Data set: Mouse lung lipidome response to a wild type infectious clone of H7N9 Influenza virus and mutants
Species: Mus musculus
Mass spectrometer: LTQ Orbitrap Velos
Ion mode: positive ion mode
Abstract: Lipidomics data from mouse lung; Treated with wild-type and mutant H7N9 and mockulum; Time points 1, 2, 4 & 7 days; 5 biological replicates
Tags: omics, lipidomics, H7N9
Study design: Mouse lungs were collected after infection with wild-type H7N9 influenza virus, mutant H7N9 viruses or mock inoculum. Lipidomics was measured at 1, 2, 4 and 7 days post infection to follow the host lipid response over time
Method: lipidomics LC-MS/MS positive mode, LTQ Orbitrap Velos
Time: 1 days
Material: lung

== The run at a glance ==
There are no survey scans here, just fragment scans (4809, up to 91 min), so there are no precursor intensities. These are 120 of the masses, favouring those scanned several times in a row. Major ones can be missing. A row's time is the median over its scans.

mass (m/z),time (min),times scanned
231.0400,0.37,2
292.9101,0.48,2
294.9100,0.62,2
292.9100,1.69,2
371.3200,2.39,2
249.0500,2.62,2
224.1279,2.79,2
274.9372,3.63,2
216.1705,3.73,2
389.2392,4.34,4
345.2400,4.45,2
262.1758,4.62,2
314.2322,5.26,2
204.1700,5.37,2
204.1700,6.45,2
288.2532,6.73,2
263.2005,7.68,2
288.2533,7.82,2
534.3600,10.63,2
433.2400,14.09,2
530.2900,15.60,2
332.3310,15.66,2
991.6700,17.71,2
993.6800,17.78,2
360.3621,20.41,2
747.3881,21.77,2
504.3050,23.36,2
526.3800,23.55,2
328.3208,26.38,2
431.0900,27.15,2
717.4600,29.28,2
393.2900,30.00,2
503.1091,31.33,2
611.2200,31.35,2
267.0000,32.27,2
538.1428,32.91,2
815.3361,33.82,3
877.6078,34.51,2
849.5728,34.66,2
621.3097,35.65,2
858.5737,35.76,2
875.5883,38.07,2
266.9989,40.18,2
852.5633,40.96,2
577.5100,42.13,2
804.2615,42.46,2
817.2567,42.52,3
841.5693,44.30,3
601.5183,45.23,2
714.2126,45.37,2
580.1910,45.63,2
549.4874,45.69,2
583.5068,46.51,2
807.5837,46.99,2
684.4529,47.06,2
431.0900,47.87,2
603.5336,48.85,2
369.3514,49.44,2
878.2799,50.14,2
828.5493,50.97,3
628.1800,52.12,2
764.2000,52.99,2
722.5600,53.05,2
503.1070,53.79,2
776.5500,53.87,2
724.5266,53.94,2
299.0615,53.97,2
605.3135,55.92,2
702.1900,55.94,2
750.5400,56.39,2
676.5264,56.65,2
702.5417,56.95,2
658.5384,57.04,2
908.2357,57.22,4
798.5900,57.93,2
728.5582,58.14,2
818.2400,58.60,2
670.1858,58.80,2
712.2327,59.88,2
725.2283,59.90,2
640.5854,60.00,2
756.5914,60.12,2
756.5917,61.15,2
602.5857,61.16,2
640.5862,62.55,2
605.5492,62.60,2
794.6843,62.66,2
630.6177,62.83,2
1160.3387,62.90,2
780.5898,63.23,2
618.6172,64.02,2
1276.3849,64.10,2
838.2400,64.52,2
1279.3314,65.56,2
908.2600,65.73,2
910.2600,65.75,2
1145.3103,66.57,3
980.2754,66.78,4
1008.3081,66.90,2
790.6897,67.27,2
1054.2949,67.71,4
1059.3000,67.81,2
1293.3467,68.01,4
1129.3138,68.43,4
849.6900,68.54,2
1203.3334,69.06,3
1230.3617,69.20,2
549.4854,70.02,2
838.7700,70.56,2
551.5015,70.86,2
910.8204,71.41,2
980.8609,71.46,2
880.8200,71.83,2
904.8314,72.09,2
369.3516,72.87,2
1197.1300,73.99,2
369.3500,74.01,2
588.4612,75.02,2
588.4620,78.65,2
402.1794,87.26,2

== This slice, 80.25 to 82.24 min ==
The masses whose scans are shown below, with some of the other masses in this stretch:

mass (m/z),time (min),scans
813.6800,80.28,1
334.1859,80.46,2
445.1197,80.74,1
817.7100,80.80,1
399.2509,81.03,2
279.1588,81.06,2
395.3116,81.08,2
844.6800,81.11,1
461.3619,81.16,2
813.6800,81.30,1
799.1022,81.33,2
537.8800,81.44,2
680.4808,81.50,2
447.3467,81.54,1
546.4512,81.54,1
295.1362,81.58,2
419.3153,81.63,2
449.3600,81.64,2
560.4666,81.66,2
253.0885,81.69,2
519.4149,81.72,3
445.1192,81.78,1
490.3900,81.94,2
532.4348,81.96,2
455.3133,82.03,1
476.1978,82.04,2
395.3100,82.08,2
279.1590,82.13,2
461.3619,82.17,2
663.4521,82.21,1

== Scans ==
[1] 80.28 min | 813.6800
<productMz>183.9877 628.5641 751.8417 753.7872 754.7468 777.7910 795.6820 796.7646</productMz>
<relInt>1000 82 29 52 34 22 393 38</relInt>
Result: Ion formula probably C47H94N2O6P+.

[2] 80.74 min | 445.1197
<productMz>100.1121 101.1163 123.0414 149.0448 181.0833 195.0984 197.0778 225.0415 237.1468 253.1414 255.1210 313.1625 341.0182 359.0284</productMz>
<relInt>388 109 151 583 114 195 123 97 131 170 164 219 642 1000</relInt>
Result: Fragments with one fitting formula: 100.1121 C6H14N+. No formula scored well. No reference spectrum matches.

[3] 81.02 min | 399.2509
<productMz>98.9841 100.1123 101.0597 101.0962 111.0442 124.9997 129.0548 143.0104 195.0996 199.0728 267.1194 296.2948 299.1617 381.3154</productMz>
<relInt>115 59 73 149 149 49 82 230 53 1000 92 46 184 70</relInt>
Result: [M+H]+ of C18H39O7P; probably Tri(butoxyethyl)phosphate, CCCCOCCOP(=O)(OCCOCCCC)OCCOCCCC or a near isomer. Confidence 0.88. Likely class: Organic phosphoric acids and derivatives.
Fragment ions:
m/z 98.9841 H4O4P+
m/z 101.0597 C5H9O2+
m/z 101.0962 C6H13O+
m/z 111.0442 C6H7O2+
m/z 124.9997 C2H6O4P+
m/z 129.0548 C6H9O3+
m/z 143.0104 C2H8O5P+
m/z 199.0728 C6H16O5P+
m/z 299.1617 C12H28O6P+
Structure candidates for C18H39O7P [M+H]+, most likely first:
Tri(butoxyethyl)phosphate, CCCCOCCOP(=O)(OCCOCCCC)OCCOCCCC (0.44)
not listed (0.56)

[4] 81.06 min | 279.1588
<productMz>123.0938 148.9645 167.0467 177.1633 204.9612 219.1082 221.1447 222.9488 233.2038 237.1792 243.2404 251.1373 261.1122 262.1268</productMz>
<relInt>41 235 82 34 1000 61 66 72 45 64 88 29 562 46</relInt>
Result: Ion formula C16H23O4+; adduct and structure open. This scan alone may not settle the call. Some main peaks are unassigned, so the spectrum may be mixed.

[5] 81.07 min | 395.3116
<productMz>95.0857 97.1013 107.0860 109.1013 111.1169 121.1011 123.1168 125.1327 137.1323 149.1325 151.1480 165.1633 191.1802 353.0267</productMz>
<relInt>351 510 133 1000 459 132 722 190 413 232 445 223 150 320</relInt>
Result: Fragments with one fitting formula: 165.1633 C12H21+, 151.1480 C11H19+, 149.1325 C11H17+, 137.1323 C10H17+, 125.1327 C9H17+, 123.1168 C9H15+, 121.1011 C9H13+, 111.1169 C8H15+, 109.1013 C8H13+, 107.0860 C8H11+, 97.1013 C7H13+, 95.0857 C7H11+. No formula scored well. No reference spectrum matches.

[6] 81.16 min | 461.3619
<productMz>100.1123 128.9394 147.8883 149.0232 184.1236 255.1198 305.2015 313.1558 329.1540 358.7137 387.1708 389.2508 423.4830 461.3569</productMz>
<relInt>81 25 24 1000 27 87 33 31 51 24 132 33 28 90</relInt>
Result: Ion formula probably C29H49O4+. This scan alone may not settle the call. Confidence 0.77.
Fragment ions:
m/z 149.0232 C8H5O3+

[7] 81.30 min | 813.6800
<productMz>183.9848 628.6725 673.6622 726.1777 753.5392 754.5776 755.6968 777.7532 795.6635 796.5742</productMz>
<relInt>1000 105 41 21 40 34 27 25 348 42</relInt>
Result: Ion formula probably C47H94N2O6P+. This scan alone may not settle the call. Some main peaks are unassigned, so the spectrum may be mixed.

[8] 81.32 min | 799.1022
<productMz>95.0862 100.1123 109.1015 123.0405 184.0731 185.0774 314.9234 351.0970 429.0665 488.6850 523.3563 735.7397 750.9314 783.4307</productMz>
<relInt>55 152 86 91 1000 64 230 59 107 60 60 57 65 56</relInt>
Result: Fragments with one fitting formula: 109.1015 C8H13+, 100.1123 C6H14N+, 95.0862 C7H11+. No formula scored well. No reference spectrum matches.

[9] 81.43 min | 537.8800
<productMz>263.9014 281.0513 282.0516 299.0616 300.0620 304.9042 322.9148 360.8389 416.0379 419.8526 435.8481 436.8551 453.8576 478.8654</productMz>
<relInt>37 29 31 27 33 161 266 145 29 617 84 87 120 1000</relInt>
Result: Reads as inorganic or metal-containing ion. Confidence 0.80.

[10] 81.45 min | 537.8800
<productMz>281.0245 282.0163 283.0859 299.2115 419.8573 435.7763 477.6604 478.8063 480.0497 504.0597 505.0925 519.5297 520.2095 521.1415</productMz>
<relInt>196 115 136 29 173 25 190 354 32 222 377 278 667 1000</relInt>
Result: Reads as inorganic or metal-containing ion. This scan alone may not settle the call. Confidence 0.78.

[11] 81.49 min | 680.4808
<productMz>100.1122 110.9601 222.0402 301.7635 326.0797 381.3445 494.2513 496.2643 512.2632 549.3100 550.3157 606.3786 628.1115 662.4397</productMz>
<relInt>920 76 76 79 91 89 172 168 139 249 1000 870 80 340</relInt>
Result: Fragments with one fitting formula: 100.1122 C6H14N+. No formula scored well. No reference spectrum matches.

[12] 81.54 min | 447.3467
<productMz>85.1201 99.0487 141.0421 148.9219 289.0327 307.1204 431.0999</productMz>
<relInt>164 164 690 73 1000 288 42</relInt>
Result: Ion formula probably C28H47O4+. This scan alone may not settle the call. Some main peaks are unassigned, so the spectrum may be mixed.

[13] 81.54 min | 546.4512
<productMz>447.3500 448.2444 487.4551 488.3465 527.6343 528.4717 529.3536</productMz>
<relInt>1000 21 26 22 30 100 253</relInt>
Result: Ion formula probably C34H60NO4+. This scan alone may not settle the call.

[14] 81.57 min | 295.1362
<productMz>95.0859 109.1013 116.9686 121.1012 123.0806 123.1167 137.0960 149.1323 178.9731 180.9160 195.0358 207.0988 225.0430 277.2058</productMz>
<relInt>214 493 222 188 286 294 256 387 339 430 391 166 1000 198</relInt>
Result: Fragments with one fitting formula: 149.1323 C11H17+, 123.1167 C9H15+, 123.0806 C8H11O+, 121.1012 C9H13+, 109.1013 C8H13+, 95.0859 C7H11+. No formula scored well. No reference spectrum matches.

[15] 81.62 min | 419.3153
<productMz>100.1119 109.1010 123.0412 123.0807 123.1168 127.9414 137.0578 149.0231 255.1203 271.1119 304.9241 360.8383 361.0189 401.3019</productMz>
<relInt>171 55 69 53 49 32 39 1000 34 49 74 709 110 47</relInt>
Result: Tentatively Diisononyl phthalate, CC(C)CCCCCCOC(=O)c1ccccc1C(=O)OCCCCCCC(C)C or a related isomer (C26H42O4, [M+H]+). Confidence 0.56.
Fragment ions:
m/z 109.1010 C8H13+
m/z 123.0807 C8H11O+
m/z 123.1168 C9H15+
m/z 149.0231 C8H5O3+
Structure candidates for C26H42O4 [M+H]+, most likely first:
Diisononyl phthalate, CC(C)CCCCCCOC(=O)c1ccccc1C(=O)OCCCCCCC(C)C (0.50)
not listed (0.50)

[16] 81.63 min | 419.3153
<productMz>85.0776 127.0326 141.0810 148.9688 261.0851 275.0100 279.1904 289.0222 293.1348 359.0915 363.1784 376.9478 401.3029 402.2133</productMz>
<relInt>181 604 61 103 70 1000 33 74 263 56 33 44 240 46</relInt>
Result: Ion formula probably C26H43O4+. This scan alone may not settle the call. Some main peaks are unassigned, so the spectrum may be mixed.

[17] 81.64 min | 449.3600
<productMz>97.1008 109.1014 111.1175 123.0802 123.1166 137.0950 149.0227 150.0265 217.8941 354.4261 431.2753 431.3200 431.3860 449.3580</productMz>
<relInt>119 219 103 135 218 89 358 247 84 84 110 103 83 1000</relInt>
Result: Fragments with one fitting formula: 123.1166 C9H15+, 111.1175 C8H15+, 109.1014 C8H13+, 97.1008 C7H13+. No formula scored well. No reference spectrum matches.

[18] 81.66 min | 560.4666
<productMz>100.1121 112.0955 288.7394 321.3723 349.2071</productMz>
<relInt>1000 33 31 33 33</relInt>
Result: Ion formula C35H62NO4+; adduct and structure open. Confidence 0.94.
Fragment ions:
m/z 100.1121 C6H14N+

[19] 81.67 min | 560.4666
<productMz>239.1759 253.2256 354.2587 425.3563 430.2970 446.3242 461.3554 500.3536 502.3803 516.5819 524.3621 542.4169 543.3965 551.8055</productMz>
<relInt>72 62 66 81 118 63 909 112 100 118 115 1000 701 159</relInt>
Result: Ion formula C35H62NO4+; adduct and structure open. This scan alone may not settle the call. Some main peaks are unassigned, so the spectrum may be mixed.

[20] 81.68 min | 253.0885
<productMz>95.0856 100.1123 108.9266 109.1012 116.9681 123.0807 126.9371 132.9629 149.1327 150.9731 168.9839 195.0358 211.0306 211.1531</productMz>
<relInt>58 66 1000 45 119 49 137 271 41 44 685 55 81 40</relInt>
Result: Fragments with one fitting formula: 95.0856 C7H11+. No formula scored well. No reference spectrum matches.

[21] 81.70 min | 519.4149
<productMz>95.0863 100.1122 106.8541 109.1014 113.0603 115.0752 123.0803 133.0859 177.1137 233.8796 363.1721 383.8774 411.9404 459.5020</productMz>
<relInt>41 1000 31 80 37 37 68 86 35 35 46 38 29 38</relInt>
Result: Formula candidates: C31H55N2O4+ 0.59. If right, neutral C31H54N2O4, [M+H]+. If C31H55N2O4+: assigned product ions: 123.0803 C8H11O+, 109.1014 C8H13+, 100.1122 C6H14N+, 95.0863 C7H11+. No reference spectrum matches.

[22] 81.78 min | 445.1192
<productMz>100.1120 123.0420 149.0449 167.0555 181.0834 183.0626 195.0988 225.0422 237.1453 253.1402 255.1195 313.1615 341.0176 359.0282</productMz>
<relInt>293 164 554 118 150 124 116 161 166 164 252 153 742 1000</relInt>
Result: Fragments with one fitting formula: 100.1120 C6H14N+. No formula scored well. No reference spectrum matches.

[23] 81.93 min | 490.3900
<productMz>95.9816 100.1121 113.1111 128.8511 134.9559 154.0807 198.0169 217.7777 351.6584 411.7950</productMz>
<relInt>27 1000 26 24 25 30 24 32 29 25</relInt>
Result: Ion formula probably C30H52NO4+. This scan alone may not settle the call. Confidence 0.57.
Fragment ions:
m/z 100.1121 C6H14N+

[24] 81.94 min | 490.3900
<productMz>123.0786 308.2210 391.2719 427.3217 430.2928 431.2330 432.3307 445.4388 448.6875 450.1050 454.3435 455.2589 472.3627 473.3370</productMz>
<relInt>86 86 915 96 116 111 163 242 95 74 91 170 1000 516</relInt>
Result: Ion formula probably C30H52NO4+. This scan alone may not settle the call.

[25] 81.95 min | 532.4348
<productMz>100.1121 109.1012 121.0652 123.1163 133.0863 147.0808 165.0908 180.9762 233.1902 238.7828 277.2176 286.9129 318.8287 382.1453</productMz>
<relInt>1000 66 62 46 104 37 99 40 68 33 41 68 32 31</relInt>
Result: Formula candidates: C33H58NO4+ 0.85. If C33H58NO4+: assigned product ions: 277.2176 C18H29O2+, 233.1902 C16H25O+, 165.0908 C10H13O2+, 123.1163 C9H15+, 121.0652 C8H9O+, 109.1012 C8H13+, 100.1121 C6H14N+. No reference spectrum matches.

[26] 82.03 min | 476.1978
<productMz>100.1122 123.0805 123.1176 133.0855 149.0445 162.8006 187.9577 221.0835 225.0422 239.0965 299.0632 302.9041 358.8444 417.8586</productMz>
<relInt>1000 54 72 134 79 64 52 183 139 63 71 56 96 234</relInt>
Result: Fragments with one fitting formula: 123.1176 C9H15+, 123.0805 C8H11O+, 100.1122 C6H14N+. No formula scored well. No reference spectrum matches.

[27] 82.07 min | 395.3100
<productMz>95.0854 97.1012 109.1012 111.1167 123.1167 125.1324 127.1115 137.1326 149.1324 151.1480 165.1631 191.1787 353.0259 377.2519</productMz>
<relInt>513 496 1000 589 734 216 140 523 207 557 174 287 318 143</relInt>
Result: Fragments with one fitting formula: 165.1631 C12H21+, 151.1480 C11H19+, 149.1324 C11H17+, 137.1326 C10H17+, 125.1324 C9H17+, 123.1167 C9H15+, 111.1167 C8H15+, 109.1012 C8H13+, 97.1012 C7H13+, 95.0854 C7H11+. No formula scored well. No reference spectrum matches.

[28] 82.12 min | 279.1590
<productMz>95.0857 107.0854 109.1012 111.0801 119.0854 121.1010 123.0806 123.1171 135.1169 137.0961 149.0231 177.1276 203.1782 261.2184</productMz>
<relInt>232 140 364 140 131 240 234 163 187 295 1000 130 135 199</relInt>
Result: C16H23O4+; most likely C16H22O4 as [M+H]+. No structure assigned. Confidence 1.00.
Fragment ions:
m/z 95.0857 C7H11+
m/z 107.0854 C8H11+
m/z 109.1012 C8H13+
m/z 111.0801 C7H11O+
m/z 119.0854 C9H11+
m/z 121.1010 C9H13+
m/z 123.0806 C8H11O+
m/z 123.1171 C9H15+
m/z 135.1169 C10H15+
m/z 137.0961 C9H13O+
m/z 149.0231 C8H5O3+
m/z 177.1276 C12H17O+
Structure candidates for C16H22O4 [M+H]+, most likely first:
Dibutyl phthalate, CCCCOC(=O)c1ccccc1C(=O)OCCCC (0.20)
Diisobutyl phthalate, CC(C)COC(=O)c1ccccc1C(=O)OCC(C)C (0.10)
MEHP, CCCCC(CC)COC(=O)c1ccccc1C(=O)O (0.09)
Octyl hydrogen phthalate, CCCCCCCCOC(=O)c1ccccc1C(=O)O (0.05)
not listed (0.56)

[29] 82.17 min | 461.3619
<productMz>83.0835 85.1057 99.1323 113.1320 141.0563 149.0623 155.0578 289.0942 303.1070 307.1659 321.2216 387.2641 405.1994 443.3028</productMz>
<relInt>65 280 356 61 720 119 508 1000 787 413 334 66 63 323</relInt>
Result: Ion formula C29H49O4+; adduct and structure open. This scan alone may not settle the call. Some main peaks are unassigned, so the spectrum may be mixed.

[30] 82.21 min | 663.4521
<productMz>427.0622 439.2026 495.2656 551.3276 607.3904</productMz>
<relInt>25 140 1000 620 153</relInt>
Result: C42H63O4P, seen as [M+H]+. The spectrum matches Tris(2,4-di-tert-butylphenyl)phosphate, CC(C)(C)c1ccc(OP(=O)(Oc2ccc(C(C)(C)C)cc2C(C)(C)C)Oc2ccc(C(C)(C)C)cc2C(C)(C)C)c(C(C)(C)C)c1 (MSI level 2). Compound class: Organic phosphoric acids and derivatives.
Fragment ions:
m/z 439.2026 C26H32O4P+
m/z 495.2656 C30H40O4P+
m/z 551.3276 C34H48O4P+
m/z 607.3904 C38H56O4P+

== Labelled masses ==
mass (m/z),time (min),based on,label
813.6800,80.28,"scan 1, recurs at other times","tentatively C47H94N2O6P+ (perhaps background, or a peak's tail)"
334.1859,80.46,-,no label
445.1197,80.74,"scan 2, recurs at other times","no label (perhaps background, or a peak's tail)"
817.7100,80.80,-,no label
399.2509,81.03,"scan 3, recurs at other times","likely Tri(butoxyethyl)phosphate or an isomer, C18H39O7P [M+H]+, usually a lab contaminant (perhaps background, or a peak's tail)"
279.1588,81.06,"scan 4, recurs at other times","probably C16H23O4+ (the spectrum may be mixed) (perhaps background, or a peak's tail)"
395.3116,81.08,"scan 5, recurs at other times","no label (perhaps background, or a peak's tail)"
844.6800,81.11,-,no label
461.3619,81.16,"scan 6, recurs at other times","tentatively C29H49O4+ (perhaps background, or a peak's tail)"
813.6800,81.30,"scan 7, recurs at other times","tentatively C47H94N2O6P+ (the spectrum may be mixed) (perhaps background, or a peak's tail)"
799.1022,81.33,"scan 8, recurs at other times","no label (perhaps background, or a peak's tail)"
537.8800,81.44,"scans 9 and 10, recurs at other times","probably an inorganic or metal-containing ion (perhaps background, or a peak's tail)"
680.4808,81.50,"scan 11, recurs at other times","no label (perhaps background, or a peak's tail)"
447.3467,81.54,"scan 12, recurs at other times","tentatively C28H47O4+ (the spectrum may be mixed) (perhaps background, or a peak's tail)"
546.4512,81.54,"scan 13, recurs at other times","tentatively C34H60NO4+ (perhaps background, or a peak's tail)"
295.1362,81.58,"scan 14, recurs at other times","no label (perhaps background, or a peak's tail)"
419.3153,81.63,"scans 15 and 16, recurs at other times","tentatively Diisononyl phthalate or an isomer, C26H42O4 [M+H]+, usually a lab contaminant (perhaps background, or a peak's tail)"
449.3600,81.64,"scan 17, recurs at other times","no label (perhaps background, or a peak's tail)"
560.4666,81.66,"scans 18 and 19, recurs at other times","C35H62NO4+ (perhaps background, or a peak's tail)"
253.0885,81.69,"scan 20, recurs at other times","no label (perhaps background, or a peak's tail)"
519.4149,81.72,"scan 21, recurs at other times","no label (perhaps background, or a peak's tail)"
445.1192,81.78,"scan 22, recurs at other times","no label (perhaps background, or a peak's tail)"
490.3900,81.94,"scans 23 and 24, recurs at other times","tentatively C30H52NO4+ (perhaps background, or a peak's tail)"
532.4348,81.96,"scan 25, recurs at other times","no label (perhaps background, or a peak's tail)"
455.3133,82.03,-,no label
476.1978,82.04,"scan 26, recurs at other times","no label (perhaps background, or a peak's tail)"
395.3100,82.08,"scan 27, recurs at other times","no label (perhaps background, or a peak's tail)"
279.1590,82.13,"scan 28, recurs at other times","probably C16H22O4 [M+H]+ (perhaps background, or a peak's tail)"
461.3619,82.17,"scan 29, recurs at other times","probably C29H49O4+ (the spectrum may be mixed) (perhaps background, or a peak's tail)"
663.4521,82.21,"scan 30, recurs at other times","putatively Tris(2,4-di-tert-butylphenyl)phosphate, C42H63O4P [M+H]+, usually a lab contaminant (perhaps background, or a peak's tail)"